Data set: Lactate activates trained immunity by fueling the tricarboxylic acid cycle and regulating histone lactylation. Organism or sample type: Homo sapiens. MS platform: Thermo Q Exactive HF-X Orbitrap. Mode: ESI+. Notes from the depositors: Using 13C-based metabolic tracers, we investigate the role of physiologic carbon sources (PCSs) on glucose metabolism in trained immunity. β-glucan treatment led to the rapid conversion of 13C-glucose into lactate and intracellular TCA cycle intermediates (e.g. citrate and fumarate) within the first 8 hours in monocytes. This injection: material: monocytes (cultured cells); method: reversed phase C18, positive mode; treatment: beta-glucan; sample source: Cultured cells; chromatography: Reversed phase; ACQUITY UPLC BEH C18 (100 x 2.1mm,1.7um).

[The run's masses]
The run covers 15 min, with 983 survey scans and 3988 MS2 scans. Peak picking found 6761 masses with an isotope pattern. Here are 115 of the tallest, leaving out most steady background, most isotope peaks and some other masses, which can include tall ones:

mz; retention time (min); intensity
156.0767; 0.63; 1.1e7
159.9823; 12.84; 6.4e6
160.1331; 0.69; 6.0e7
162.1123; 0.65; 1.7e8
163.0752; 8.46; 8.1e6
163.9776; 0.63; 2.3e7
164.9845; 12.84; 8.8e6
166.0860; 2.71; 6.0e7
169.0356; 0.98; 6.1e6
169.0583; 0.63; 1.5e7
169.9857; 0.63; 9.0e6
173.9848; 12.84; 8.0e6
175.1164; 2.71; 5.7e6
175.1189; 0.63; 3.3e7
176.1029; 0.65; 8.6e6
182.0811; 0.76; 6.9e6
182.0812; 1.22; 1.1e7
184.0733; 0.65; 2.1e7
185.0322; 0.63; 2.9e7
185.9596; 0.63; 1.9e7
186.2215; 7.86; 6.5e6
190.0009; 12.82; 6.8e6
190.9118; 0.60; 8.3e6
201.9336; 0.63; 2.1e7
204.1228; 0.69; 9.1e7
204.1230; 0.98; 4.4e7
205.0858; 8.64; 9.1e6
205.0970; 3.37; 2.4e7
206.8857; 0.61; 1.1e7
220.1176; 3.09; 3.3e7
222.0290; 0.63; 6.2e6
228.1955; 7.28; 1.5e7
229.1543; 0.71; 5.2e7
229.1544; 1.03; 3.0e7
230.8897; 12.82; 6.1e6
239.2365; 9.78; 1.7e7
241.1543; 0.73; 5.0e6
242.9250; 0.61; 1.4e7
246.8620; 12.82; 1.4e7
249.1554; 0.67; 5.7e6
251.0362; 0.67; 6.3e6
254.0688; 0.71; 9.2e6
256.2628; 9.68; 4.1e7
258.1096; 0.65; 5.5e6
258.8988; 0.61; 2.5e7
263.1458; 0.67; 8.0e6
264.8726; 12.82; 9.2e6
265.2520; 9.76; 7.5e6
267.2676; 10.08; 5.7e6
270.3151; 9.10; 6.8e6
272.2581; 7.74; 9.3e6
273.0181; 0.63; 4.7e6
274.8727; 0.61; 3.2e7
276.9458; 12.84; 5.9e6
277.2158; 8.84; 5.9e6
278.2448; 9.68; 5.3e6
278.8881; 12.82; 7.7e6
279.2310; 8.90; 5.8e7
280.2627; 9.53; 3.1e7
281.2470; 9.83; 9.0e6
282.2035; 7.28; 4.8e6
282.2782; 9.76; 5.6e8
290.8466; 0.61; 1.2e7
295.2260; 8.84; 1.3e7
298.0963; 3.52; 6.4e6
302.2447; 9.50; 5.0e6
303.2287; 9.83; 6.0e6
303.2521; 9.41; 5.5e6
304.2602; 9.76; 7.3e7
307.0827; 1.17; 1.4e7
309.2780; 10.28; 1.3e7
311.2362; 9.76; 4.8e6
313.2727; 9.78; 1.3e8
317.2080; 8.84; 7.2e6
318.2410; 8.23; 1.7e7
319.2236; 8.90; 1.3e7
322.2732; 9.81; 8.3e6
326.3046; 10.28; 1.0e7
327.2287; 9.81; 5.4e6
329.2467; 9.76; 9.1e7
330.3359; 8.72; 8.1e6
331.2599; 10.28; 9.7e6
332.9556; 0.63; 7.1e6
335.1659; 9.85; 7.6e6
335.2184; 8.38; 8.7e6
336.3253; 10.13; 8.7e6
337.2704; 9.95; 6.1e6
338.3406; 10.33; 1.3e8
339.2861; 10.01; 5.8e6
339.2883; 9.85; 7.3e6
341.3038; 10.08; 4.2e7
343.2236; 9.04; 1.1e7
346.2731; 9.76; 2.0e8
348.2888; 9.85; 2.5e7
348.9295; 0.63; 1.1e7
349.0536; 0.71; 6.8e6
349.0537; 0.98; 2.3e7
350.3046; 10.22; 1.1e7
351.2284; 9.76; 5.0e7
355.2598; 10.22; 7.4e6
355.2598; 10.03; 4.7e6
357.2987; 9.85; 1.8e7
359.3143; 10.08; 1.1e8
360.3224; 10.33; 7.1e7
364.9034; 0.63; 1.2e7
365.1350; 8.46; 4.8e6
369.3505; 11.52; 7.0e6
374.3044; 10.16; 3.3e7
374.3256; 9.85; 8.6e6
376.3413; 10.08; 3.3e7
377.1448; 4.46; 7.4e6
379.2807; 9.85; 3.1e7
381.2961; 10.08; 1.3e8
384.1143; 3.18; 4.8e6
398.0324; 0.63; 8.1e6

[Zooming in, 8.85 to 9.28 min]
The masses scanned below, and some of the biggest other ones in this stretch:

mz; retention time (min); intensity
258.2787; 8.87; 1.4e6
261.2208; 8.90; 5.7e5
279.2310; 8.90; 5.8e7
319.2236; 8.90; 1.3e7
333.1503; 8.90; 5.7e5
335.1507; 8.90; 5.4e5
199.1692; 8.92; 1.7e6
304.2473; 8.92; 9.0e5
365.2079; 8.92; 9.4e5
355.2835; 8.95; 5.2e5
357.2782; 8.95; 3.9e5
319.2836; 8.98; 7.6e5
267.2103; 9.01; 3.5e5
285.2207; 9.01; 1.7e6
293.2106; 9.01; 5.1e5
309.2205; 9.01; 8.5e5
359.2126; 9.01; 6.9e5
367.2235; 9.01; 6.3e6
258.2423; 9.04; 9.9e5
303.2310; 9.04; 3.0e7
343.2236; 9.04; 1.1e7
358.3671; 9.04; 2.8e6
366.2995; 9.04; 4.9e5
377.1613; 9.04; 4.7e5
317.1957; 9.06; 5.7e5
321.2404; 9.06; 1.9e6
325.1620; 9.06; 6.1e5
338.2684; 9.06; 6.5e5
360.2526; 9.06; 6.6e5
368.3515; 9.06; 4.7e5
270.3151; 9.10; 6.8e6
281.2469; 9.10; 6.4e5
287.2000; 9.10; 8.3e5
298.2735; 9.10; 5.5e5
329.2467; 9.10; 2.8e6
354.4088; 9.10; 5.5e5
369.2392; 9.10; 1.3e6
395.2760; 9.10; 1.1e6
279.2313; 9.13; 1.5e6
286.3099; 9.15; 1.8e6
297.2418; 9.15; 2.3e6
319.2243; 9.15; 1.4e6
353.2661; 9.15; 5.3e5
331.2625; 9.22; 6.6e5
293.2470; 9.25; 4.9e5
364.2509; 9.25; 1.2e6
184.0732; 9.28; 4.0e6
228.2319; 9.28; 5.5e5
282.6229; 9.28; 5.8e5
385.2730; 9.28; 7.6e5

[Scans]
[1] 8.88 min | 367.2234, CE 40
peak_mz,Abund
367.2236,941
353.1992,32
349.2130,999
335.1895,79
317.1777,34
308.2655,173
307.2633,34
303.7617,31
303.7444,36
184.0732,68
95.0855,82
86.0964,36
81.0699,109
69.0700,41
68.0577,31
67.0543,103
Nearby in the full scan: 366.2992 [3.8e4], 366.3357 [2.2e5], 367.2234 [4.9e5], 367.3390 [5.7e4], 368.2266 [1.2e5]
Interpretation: Precursor loses H2O to 349.2130. Tentative formulas, best first: C17H36O6P+, score 0.50; C19H31N2O5+, score 0.24. If right, neutral C17H35O6P, [M+H]+. Assuming C17H36O6P+: fragment formulas: 349.2130 C17H34O5P+, 95.0855 C7H11+, 81.0699 C6H9+, 69.0700 C5H9+, 67.0543 C5H7+.

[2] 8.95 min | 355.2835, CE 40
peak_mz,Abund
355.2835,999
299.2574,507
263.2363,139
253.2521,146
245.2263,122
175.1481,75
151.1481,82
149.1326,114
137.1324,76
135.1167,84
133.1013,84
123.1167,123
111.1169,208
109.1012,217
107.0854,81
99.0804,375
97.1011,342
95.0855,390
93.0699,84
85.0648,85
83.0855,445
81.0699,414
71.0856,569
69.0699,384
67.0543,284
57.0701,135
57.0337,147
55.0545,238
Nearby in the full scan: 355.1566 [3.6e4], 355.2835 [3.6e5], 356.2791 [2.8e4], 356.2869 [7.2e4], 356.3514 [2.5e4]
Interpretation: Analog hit: MG 18:1 | [M+H-H2O]+ | delta +15.9949 | +O. That gives C21H39O4+. The scaffold is a hypothesis.
Peak formulas, by exact mass: 355.2835 = precursor; 263.2363 = C18H31O+; 151.1481 = C11H19+; 149.1326 = C11H17+; 137.1324 = C10H17+; 135.1167 = C10H15+; 133.1013 = C10H13+; 123.1167 = C9H15+; 111.1169 = C8H15+; 109.1012 = C8H13+; 107.0854 = C8H11+; 99.0804 = C6H11O+; 97.1011 = C7H13+; 95.0855 = C7H11+; 93.0699 = C7H9+; 85.0648 = C5H9O+; 83.0855 = C6H11+; 81.0699 = C6H9+; 71.0856 = C5H11+; 69.0699 = C5H9+; 67.0543 = C5H7+; 57.0701 = C4H9+; 57.0337 = C3H5O+; 55.0545 = C4H7+

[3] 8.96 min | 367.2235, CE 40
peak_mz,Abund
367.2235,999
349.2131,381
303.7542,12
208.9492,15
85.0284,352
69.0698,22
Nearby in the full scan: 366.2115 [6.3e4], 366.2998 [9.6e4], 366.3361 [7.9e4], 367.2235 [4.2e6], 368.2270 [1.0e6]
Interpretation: Best ion formula, uncertain: C22H32NaO3+.
Peak formulas, by exact mass: 367.2235 = precursor; 349.2131 = C22H30NaO2+; 85.0284 = C4H5O2+; 69.0698 = C5H9+

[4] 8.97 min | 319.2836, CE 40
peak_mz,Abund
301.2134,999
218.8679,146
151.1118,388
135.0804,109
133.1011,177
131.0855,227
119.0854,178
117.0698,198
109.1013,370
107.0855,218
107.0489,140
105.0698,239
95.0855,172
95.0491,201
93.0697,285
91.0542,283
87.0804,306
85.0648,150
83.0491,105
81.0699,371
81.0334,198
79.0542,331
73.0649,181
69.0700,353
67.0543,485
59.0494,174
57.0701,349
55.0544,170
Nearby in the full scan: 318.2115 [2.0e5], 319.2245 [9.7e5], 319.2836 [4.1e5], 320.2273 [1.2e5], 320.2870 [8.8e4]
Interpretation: Best ion formula, uncertain: C18H39O4+. The call may need more than this one scan. The spectrum may be mixed.
Peak formulas, by exact mass: 151.1118 = C10H15O+; 133.1011 = C10H13+; 119.0854 = C9H11+; 109.1013 = C8H13+; 107.0855 = C8H11+; 105.0698 = C8H9+; 95.0855 = C7H11+; 95.0491 = C6H7O+; 93.0697 = C7H9+; 91.0542 = C7H7+; 87.0804 = C5H11O+; 85.0648 = C5H9O+; 83.0491 = C5H7O+; 81.0699 = C6H9+; 81.0334 = C5H5O+; 79.0542 = C6H7+; 73.0649 = C4H9O+; 69.0700 = C5H9+; 67.0543 = C5H7+; 59.0494 = C3H7O+; 57.0701 = C4H9+; 55.0544 = C4H7+

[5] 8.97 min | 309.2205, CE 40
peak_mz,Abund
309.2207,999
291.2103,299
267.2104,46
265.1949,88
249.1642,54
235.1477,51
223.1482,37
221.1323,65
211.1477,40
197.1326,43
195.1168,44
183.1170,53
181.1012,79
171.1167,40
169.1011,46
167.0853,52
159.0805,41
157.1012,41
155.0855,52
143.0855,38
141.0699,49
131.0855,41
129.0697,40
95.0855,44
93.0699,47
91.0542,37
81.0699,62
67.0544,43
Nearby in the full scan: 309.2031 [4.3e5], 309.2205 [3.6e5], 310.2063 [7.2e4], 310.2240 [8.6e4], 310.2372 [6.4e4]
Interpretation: Ion formula C22H29O+; adduct and structure open.
Peak formulas, by exact mass: 309.2207 = precursor; 291.2103 = C22H27+; 267.2104 = C20H27+; 265.1949 = C20H25+; 249.1642 = C19H21+; 235.1477 = C18H19+; 223.1482 = C17H19+; 221.1323 = C17H17+; 211.1477 = C16H19+; 197.1326 = C15H17+; 195.1168 = C15H15+; 183.1170 = C14H15+; 181.1012 = C14H13+; 171.1167 = C13H15+; 169.1011 = C13H13+; 167.0853 = C13H11+; 159.0805 = C11H11O+; 157.1012 = C12H13+; 155.0855 = C12H11+; 143.0855 = C11H11+; 141.0699 = C11H9+; 131.0855 = C10H11+; 129.0697 = C10H9+; 95.0855 = C7H11+; 93.0699 = C7H9+; 91.0542 = C7H7+; 81.0699 = C6H9+; 67.0544 = C5H7+

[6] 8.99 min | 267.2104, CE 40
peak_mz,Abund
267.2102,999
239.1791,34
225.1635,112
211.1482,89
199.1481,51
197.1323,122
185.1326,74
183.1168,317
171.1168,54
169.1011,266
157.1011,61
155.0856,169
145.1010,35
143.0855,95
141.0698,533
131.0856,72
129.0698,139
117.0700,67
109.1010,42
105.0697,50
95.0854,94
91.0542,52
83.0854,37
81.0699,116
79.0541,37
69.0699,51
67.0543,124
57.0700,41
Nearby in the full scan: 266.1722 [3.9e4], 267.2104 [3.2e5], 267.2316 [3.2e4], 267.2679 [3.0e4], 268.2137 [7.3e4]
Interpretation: Ion formula C20H27+; adduct and structure open.
Peak formulas, by exact mass: 267.2102 = precursor; 239.1791 = C18H23+; 225.1635 = C17H21+; 211.1482 = C16H19+; 199.1481 = C15H19+; 197.1323 = C15H17+; 185.1326 = C14H17+; 183.1168 = C14H15+; 171.1168 = C13H15+; 169.1011 = C13H13+; 157.1011 = C12H13+; 155.0856 = C12H11+; 145.1010 = C11H13+; 143.0855 = C11H11+; 141.0698 = C11H9+; 131.0856 = C10H11+; 129.0698 = C10H9+; 117.0700 = C9H9+; 109.1010 = C8H13+; 105.0697 = C8H9+; 95.0854 = C7H11+; 91.0542 = C7H7+; 83.0854 = C6H11+; 81.0699 = C6H9+; 79.0541 = C6H7+; 69.0699 = C5H9+; 67.0543 = C5H7+; 57.0700 = C4H9+

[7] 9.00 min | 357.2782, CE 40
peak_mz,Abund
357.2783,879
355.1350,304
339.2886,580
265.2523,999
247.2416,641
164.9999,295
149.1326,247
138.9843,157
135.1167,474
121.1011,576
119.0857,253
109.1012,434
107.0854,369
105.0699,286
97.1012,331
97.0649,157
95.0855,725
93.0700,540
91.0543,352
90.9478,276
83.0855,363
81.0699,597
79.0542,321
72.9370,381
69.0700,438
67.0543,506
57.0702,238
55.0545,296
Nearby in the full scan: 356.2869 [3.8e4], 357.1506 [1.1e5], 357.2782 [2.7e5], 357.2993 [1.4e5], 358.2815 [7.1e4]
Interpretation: Ion formula C24H37O2+; adduct and structure open.
Peak formulas, by exact mass: 357.2783 = precursor; 265.2523 = C18H33O+; 247.2416 = C18H31+; 149.1326 = C11H17+; 135.1167 = C10H15+; 121.1011 = C9H13+; 119.0857 = C9H11+; 109.1012 = C8H13+; 107.0854 = C8H11+; 105.0699 = C8H9+; 97.1012 = C7H13+; 97.0649 = C6H9O+; 95.0855 = C7H11+; 93.0700 = C7H9+; 91.0543 = C7H7+; 83.0855 = C6H11+; 81.0699 = C6H9+; 79.0542 = C6H7+; 69.0700 = C5H9+; 67.0543 = C5H7+; 57.0702 = C4H9+; 55.0545 = C4H7+

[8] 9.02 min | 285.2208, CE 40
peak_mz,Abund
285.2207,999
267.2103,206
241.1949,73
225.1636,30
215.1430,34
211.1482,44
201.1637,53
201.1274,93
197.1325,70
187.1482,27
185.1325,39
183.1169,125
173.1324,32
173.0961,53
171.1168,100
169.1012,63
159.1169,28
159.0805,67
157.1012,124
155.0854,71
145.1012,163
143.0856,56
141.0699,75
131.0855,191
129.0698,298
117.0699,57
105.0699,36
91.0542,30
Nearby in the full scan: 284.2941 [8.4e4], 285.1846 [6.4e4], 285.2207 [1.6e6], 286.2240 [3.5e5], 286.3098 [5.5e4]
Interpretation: Ion formula C20H29O+; adduct and structure open.
Peak formulas, by exact mass: 285.2207 = precursor; 267.2103 = C20H27+; 241.1949 = C18H25+; 225.1636 = C17H21+; 215.1430 = C15H19O+; 211.1482 = C16H19+; 201.1637 = C15H21+; 201.1274 = C14H17O+; 197.1325 = C15H17+; 187.1482 = C14H19+; 185.1325 = C14H17+; 183.1169 = C14H15+; 173.1324 = C13H17+; 173.0961 = C12H13O+; 171.1168 = C13H15+; 169.1012 = C13H13+; 159.1169 = C12H15+; 159.0805 = C11H11O+; 157.1012 = C12H13+; 155.0854 = C12H11+; 145.1012 = C11H13+; 143.0856 = C11H11+; 141.0699 = C11H9+; 131.0855 = C10H11+; 129.0698 = C10H9+; 117.0699 = C9H9+; 105.0699 = C8H9+; 91.0542 = C7H7+

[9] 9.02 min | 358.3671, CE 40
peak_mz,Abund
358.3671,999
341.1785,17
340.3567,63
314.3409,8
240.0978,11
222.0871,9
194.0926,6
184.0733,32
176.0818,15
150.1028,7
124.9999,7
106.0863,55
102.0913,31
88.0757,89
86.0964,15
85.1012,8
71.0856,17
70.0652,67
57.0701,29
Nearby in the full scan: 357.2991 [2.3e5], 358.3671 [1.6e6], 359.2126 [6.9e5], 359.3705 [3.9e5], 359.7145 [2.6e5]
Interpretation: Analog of Lauryldiethanolamine (CCCCCCCCCCCCN(CCO)CCO); mass difference +84.0939, +C6H12. Formula C22H47NO2, [M+H]+. Treat the relationship as a lead only.
Peak formulas, by exact mass: 358.3671 = precursor; 340.3567 = C22H46NO+; 314.3409 = C20H44NO+; 106.0863 = C4H12NO2+; 102.0913 = C5H12NO+; 88.0757 = C4H10NO+; 85.1012 = C6H13+; 71.0856 = C5H11+; 70.0652 = C4H8N+; 57.0701 = C4H9+

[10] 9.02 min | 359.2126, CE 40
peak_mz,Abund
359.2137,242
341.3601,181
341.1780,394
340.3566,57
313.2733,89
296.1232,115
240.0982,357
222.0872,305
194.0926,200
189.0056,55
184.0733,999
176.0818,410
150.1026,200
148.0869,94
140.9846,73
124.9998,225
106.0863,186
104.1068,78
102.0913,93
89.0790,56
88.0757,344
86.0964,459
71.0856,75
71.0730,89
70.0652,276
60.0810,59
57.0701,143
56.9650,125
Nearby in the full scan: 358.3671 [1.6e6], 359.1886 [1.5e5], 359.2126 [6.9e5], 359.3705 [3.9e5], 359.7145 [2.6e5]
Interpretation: Likely multiply charged ion. This ion alone may not settle the call. The spectrum may be mixed.

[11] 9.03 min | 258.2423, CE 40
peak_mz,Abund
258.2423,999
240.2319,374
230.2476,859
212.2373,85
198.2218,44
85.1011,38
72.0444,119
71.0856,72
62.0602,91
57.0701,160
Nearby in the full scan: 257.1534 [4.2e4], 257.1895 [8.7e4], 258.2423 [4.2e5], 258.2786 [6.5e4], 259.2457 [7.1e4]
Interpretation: C15H32NO2+; most likely C15H31NO2 as [M+H]+. No structure assigned. Likely class: Carboxylic acids and derivatives.
Peak formulas, by exact mass: 258.2423 = precursor; 240.2319 = C15H30NO+; 230.2476 = C14H32NO+; 212.2373 = C14H30N+; 198.2218 = C13H28N+; 85.1011 = C6H13+; 72.0444 = C3H6NO+; 71.0856 = C5H11+; 62.0602 = C2H8NO+; 57.0701 = C4H9+
Structure candidates for C15H31NO2 [M+H]+, most likely first: CCCCCCCCCCCCN(C=O)CCO (in silico) (20%); other (80%)

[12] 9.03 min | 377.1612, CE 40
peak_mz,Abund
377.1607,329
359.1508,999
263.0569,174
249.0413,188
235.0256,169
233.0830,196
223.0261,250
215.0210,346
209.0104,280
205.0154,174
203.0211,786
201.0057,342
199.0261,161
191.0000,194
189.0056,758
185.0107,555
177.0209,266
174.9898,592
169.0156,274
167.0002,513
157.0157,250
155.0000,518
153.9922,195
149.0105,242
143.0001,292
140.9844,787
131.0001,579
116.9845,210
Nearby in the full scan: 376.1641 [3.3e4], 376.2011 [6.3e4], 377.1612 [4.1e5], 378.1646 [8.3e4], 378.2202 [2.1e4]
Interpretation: Likely metal adduct ion.

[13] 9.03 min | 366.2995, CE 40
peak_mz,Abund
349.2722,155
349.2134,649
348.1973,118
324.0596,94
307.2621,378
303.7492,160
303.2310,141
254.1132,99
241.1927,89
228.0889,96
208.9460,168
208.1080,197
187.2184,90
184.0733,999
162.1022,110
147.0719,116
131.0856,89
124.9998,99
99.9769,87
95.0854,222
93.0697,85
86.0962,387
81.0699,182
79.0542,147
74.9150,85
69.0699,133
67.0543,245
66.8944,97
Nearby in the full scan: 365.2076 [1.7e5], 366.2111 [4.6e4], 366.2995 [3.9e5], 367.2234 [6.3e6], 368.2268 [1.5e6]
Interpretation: Precursor loses NH3 to 349.2722. By mass alone: 162.1022 C9H12N3+, 131.0856 C10H11+, 95.0854 C7H11+, 93.0697 C7H9+, 86.0962 C5H12N+, 81.0699 C6H9+, 79.0542 C6H7+, 69.0699 C5H9+, 67.0543 C5H7+.

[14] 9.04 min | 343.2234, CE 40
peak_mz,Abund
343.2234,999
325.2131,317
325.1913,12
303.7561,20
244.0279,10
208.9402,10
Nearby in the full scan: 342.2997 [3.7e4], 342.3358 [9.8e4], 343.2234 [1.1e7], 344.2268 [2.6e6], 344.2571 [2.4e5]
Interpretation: Best ion formula, uncertain: C20H32NaO3+.
Peak formulas, by exact mass: 343.2234 = precursor; 325.2131 = C20H30NaO2+

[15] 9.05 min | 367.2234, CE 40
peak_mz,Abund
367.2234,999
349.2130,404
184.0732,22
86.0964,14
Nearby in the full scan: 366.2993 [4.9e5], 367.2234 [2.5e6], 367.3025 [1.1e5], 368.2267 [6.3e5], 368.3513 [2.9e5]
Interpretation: Precursor loses H2O to 349.2130. Tentative formulas, best first: C17H36O6P+, score 0.77; C19H31N2O5+, score 0.21. If right, neutral C17H35O6P, [M+H]+.

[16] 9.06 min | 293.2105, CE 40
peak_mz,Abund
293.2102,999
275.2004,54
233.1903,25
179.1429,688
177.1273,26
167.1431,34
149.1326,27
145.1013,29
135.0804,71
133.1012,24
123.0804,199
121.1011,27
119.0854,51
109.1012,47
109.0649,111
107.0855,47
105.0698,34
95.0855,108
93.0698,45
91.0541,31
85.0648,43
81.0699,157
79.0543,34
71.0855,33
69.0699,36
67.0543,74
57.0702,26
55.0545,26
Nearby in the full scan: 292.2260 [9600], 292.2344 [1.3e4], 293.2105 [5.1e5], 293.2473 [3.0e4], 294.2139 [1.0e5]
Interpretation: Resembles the [M+H-H2O]+ spectrum of FA 18:3;O (m/z 277.2162); the precursor differs by +O. Ion formula C18H29O3+. Treat the relationship as a lead only.
Peak formulas, by exact mass: 293.2102 = precursor; 275.2004 = C18H27O2+; 179.1429 = C12H19O+; 177.1273 = C12H17O+; 149.1326 = C11H17+; 145.1013 = C11H13+; 135.0804 = C9H11O+; 133.1012 = C10H13+; 123.0804 = C8H11O+; 121.1011 = C9H13+; 119.0854 = C9H11+; 109.1012 = C8H13+; 109.0649 = C7H9O+; 107.0855 = C8H11+; 105.0698 = C8H9+; 95.0855 = C7H11+; 93.0698 = C7H9+; 91.0541 = C7H7+; 85.0648 = C5H9O+; 81.0699 = C6H9+; 79.0543 = C6H7+; 71.0855 = C5H11+; 69.0699 = C5H9+; 67.0543 = C5H7+; 57.0702 = C4H9+; 55.0545 = C4H7+

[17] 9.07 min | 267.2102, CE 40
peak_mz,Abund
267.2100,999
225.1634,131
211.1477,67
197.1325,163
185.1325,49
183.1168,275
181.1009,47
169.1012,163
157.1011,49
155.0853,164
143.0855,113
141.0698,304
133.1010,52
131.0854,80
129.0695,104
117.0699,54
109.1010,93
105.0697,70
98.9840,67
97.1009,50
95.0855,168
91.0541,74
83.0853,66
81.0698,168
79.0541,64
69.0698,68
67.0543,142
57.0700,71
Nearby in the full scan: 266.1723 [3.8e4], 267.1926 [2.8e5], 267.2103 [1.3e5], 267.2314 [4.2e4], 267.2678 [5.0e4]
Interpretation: Comes out with scan 8, whose fragments include this mass, so it may be a piece broken off in the ion source. Going by this scan only: Ion formula C20H27+; adduct and structure open.
Peak formulas, by exact mass: 267.2100 = precursor; 225.1634 = C17H21+; 211.1477 = C16H19+; 197.1325 = C15H17+; 185.1325 = C14H17+; 183.1168 = C14H15+; 181.1009 = C14H13+; 169.1012 = C13H13+; 157.1011 = C12H13+; 155.0853 = C12H11+; 143.0855 = C11H11+; 141.0698 = C11H9+; 133.1010 = C10H13+; 131.0854 = C10H11+; 129.0695 = C10H9+; 117.0699 = C9H9+; 109.1010 = C8H13+; 105.0697 = C8H9+; 97.1009 = C7H13+; 95.0855 = C7H11+; 91.0541 = C7H7+; 83.0853 = C6H11+; 81.0698 = C6H9+; 79.0541 = C6H7+; 69.0698 = C5H9+; 67.0543 = C5H7+; 57.0700 = C4H9+

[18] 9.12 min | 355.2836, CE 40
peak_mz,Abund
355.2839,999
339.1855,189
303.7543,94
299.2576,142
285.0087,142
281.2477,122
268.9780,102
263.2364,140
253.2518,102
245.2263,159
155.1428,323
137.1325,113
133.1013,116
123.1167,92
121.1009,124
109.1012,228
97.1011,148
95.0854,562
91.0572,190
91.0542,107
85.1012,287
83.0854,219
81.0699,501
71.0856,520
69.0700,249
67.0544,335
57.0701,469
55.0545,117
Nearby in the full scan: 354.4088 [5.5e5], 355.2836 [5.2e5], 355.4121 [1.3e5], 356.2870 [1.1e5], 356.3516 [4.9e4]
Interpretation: Ion formula C21H39O4+; adduct and structure open.
Peak formulas, by exact mass: 355.2839 = precursor; 299.2576 = C18H35O3+; 281.2477 = C18H33O2+; 263.2364 = C18H31O+; 253.2518 = C17H33O+; 245.2263 = C18H29+; 155.1428 = C10H19O+; 137.1325 = C10H17+; 133.1013 = C10H13+; 123.1167 = C9H15+; 121.1009 = C9H13+; 109.1012 = C8H13+; 97.1011 = C7H13+; 95.0854 = C7H11+; 91.0542 = C7H7+; 85.1012 = C6H13+; 83.0854 = C6H11+; 81.0699 = C6H9+; 71.0856 = C5H11+; 69.0700 = C5H9+; 67.0544 = C5H7+; 57.0701 = C4H9+; 55.0545 = C4H7+

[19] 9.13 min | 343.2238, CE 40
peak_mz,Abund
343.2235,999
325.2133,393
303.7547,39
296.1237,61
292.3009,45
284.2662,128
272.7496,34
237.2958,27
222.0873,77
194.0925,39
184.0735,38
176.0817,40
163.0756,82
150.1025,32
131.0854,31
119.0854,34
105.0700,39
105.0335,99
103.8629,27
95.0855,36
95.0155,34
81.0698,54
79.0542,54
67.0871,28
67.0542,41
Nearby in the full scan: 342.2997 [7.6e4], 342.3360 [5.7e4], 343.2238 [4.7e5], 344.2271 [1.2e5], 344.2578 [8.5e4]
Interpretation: Best ion formula, uncertain: C20H32NaO3+.
Peak formulas, by exact mass: 343.2235 = precursor; 325.2133 = C20H30NaO2+; 163.0756 = C10H11O2+; 131.0854 = C10H11+; 119.0854 = C9H11+; 105.0700 = C8H9+; 105.0335 = C7H5O+; 95.0855 = C7H11+; 81.0698 = C6H9+; 79.0542 = C6H7+; 67.0542 = C5H7+

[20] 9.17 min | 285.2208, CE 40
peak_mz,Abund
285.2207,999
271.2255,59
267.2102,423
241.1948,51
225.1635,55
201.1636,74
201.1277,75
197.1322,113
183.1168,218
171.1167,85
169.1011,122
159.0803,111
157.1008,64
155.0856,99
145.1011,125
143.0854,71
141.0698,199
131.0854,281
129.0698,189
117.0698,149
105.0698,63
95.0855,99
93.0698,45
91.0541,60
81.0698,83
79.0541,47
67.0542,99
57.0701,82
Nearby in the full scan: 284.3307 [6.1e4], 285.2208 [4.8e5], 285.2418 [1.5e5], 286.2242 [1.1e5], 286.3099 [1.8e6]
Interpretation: Ion formula C20H29O+; adduct and structure open.
Peak formulas, by exact mass: 285.2207 = precursor; 267.2102 = C20H27+; 241.1948 = C18H25+; 225.1635 = C17H21+; 201.1636 = C15H21+; 201.1277 = C14H17O+; 197.1322 = C15H17+; 183.1168 = C14H15+; 171.1167 = C13H15+; 169.1011 = C13H13+; 159.0803 = C11H11O+; 157.1008 = C12H13+; 155.0856 = C12H11+; 145.1011 = C11H13+; 143.0854 = C11H11+; 141.0698 = C11H9+; 131.0854 = C10H11+; 129.0698 = C10H9+; 117.0698 = C9H9+; 105.0698 = C8H9+; 95.0855 = C7H11+; 93.0698 = C7H9+; 91.0541 = C7H7+; 81.0698 = C6H9+; 79.0541 = C6H7+; 67.0542 = C5H7+; 57.0701 = C4H9+

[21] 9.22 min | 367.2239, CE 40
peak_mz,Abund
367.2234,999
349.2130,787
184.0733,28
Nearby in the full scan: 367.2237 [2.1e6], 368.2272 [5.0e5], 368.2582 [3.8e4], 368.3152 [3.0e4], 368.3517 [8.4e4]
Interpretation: Ion formula C22H32NaO3+; adduct and structure open. This ion alone may not settle the call.
Peak formulas, by exact mass: 367.2234 = precursor; 349.2130 = C22H30NaO2+

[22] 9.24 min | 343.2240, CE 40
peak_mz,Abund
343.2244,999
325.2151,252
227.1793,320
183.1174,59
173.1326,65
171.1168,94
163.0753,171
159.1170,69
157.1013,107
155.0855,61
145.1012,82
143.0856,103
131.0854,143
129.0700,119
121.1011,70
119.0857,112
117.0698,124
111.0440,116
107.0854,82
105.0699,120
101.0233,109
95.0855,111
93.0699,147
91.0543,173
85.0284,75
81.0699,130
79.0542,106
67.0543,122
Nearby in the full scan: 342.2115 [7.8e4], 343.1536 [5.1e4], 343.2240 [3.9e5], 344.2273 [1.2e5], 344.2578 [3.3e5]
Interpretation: Precursor loses H2O to 325.2151. By mass alone: 173.1326 C13H17+, 159.1170 C12H15+, 145.1012 C11H13+, 143.0856 C11H11+, 131.0854 C10H11+, 129.0700 C10H9+, 121.1011 C9H13+, 119.0857 C9H11+, 117.0698 C9H9+, 107.0854 C8H11+, 105.0699 C8H9+, 101.0233 C4H5O3+, 95.0855 C7H11+, 93.0699 C7H9+, 91.0543 C7H7+, 85.0284 C4H5O2+, 81.0699 C6H9+, 79.0542 C6H7+, 67.0543 C5H7+. Tentative formulas, best first: C20H32NaO3+, score 0.39.

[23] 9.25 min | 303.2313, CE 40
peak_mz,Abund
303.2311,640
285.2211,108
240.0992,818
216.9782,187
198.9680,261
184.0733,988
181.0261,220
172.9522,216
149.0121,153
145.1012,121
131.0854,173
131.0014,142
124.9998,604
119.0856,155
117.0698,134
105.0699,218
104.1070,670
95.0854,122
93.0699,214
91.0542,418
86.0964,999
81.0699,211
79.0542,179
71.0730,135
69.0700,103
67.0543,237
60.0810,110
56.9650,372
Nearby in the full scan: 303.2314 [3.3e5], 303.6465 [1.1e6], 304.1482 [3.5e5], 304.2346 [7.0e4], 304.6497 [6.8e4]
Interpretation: By mass alone: 145.1012 C11H13+, 131.0854 C10H11+, 119.0856 C9H11+, 117.0698 C9H9+, 105.0699 C8H9+, 95.0854 C7H11+, 93.0699 C7H9+, 91.0542 C7H7+, 86.0964 C5H12N+, 81.0699 C6H9+, 79.0542 C6H7+, 69.0700 C5H9+, 67.0543 C5H7+, 60.0810 C3H10N+. The spectrum may be mixed.

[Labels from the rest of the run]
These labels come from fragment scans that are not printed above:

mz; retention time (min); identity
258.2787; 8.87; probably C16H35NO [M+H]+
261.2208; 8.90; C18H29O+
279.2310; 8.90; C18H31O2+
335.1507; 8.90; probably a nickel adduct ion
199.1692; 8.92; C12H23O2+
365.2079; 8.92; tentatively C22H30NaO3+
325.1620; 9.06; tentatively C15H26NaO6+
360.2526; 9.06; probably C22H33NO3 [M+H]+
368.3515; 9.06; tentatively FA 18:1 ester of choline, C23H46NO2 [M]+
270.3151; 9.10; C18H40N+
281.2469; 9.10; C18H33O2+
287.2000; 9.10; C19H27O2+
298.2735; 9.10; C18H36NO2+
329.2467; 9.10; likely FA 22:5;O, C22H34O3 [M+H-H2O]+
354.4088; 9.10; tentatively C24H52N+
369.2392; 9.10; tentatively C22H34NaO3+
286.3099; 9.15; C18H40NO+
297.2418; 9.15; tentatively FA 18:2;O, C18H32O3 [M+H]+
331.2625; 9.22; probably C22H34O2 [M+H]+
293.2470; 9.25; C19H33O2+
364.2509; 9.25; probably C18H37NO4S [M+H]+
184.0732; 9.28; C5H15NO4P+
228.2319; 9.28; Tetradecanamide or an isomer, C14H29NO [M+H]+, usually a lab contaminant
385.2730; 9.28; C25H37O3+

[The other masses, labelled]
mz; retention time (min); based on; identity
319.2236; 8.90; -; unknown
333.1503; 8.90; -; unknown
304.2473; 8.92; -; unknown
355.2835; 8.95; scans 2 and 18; C21H39O4+
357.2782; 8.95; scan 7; C24H37O2+
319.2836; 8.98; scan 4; tentatively C18H39O4+ (the spectrum may be mixed)
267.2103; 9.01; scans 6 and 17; C20H27+
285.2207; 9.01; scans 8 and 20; C20H29O+
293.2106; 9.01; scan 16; C18H29O3+
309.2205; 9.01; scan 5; C22H29O+
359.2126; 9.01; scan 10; probably a multiply charged ion
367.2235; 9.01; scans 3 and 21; tentatively C22H32NaO3+
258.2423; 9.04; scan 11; probably C15H31NO2 [M+H]+
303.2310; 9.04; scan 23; unknown
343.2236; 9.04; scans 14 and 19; tentatively C20H32NaO3+, which with 321.2404 and 338.2684 fits [M+Na]+ of C20H32O3
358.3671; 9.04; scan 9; probably C22H47NO2 [M+H]+
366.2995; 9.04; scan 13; unknown
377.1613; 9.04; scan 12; probably a metal adduct ion
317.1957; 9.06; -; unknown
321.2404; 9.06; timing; probably [M+H]+ of the molecule that gives 343.2236 (tentatively C20H32O3)
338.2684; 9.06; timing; probably [M+NH4]+ of the molecule that gives 343.2236 (tentatively C20H32O3)
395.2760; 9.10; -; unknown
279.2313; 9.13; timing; probably [M+H-H2O]+ of the molecule that gives 297.2418 (tentatively FA 18:2;O)
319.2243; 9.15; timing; probably [M+Na]+ of the molecule that gives 297.2418 (tentatively FA 18:2;O)
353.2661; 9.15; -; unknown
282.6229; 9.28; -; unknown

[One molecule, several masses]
- At 9.04 min, 3 masses probably come from one molecule, C20H32O3: 343.2236 [M+Na]+, 321.2404 [M+H]+ and 338.2684 [M+NH4]+.
- At 9.15 min, 3 masses probably come from one molecule, tentatively FA 18:2;O (C18H32O3): 297.2418 [M+H]+, 319.2243 [M+Na]+ and 279.2313 [M+H-H2O]+.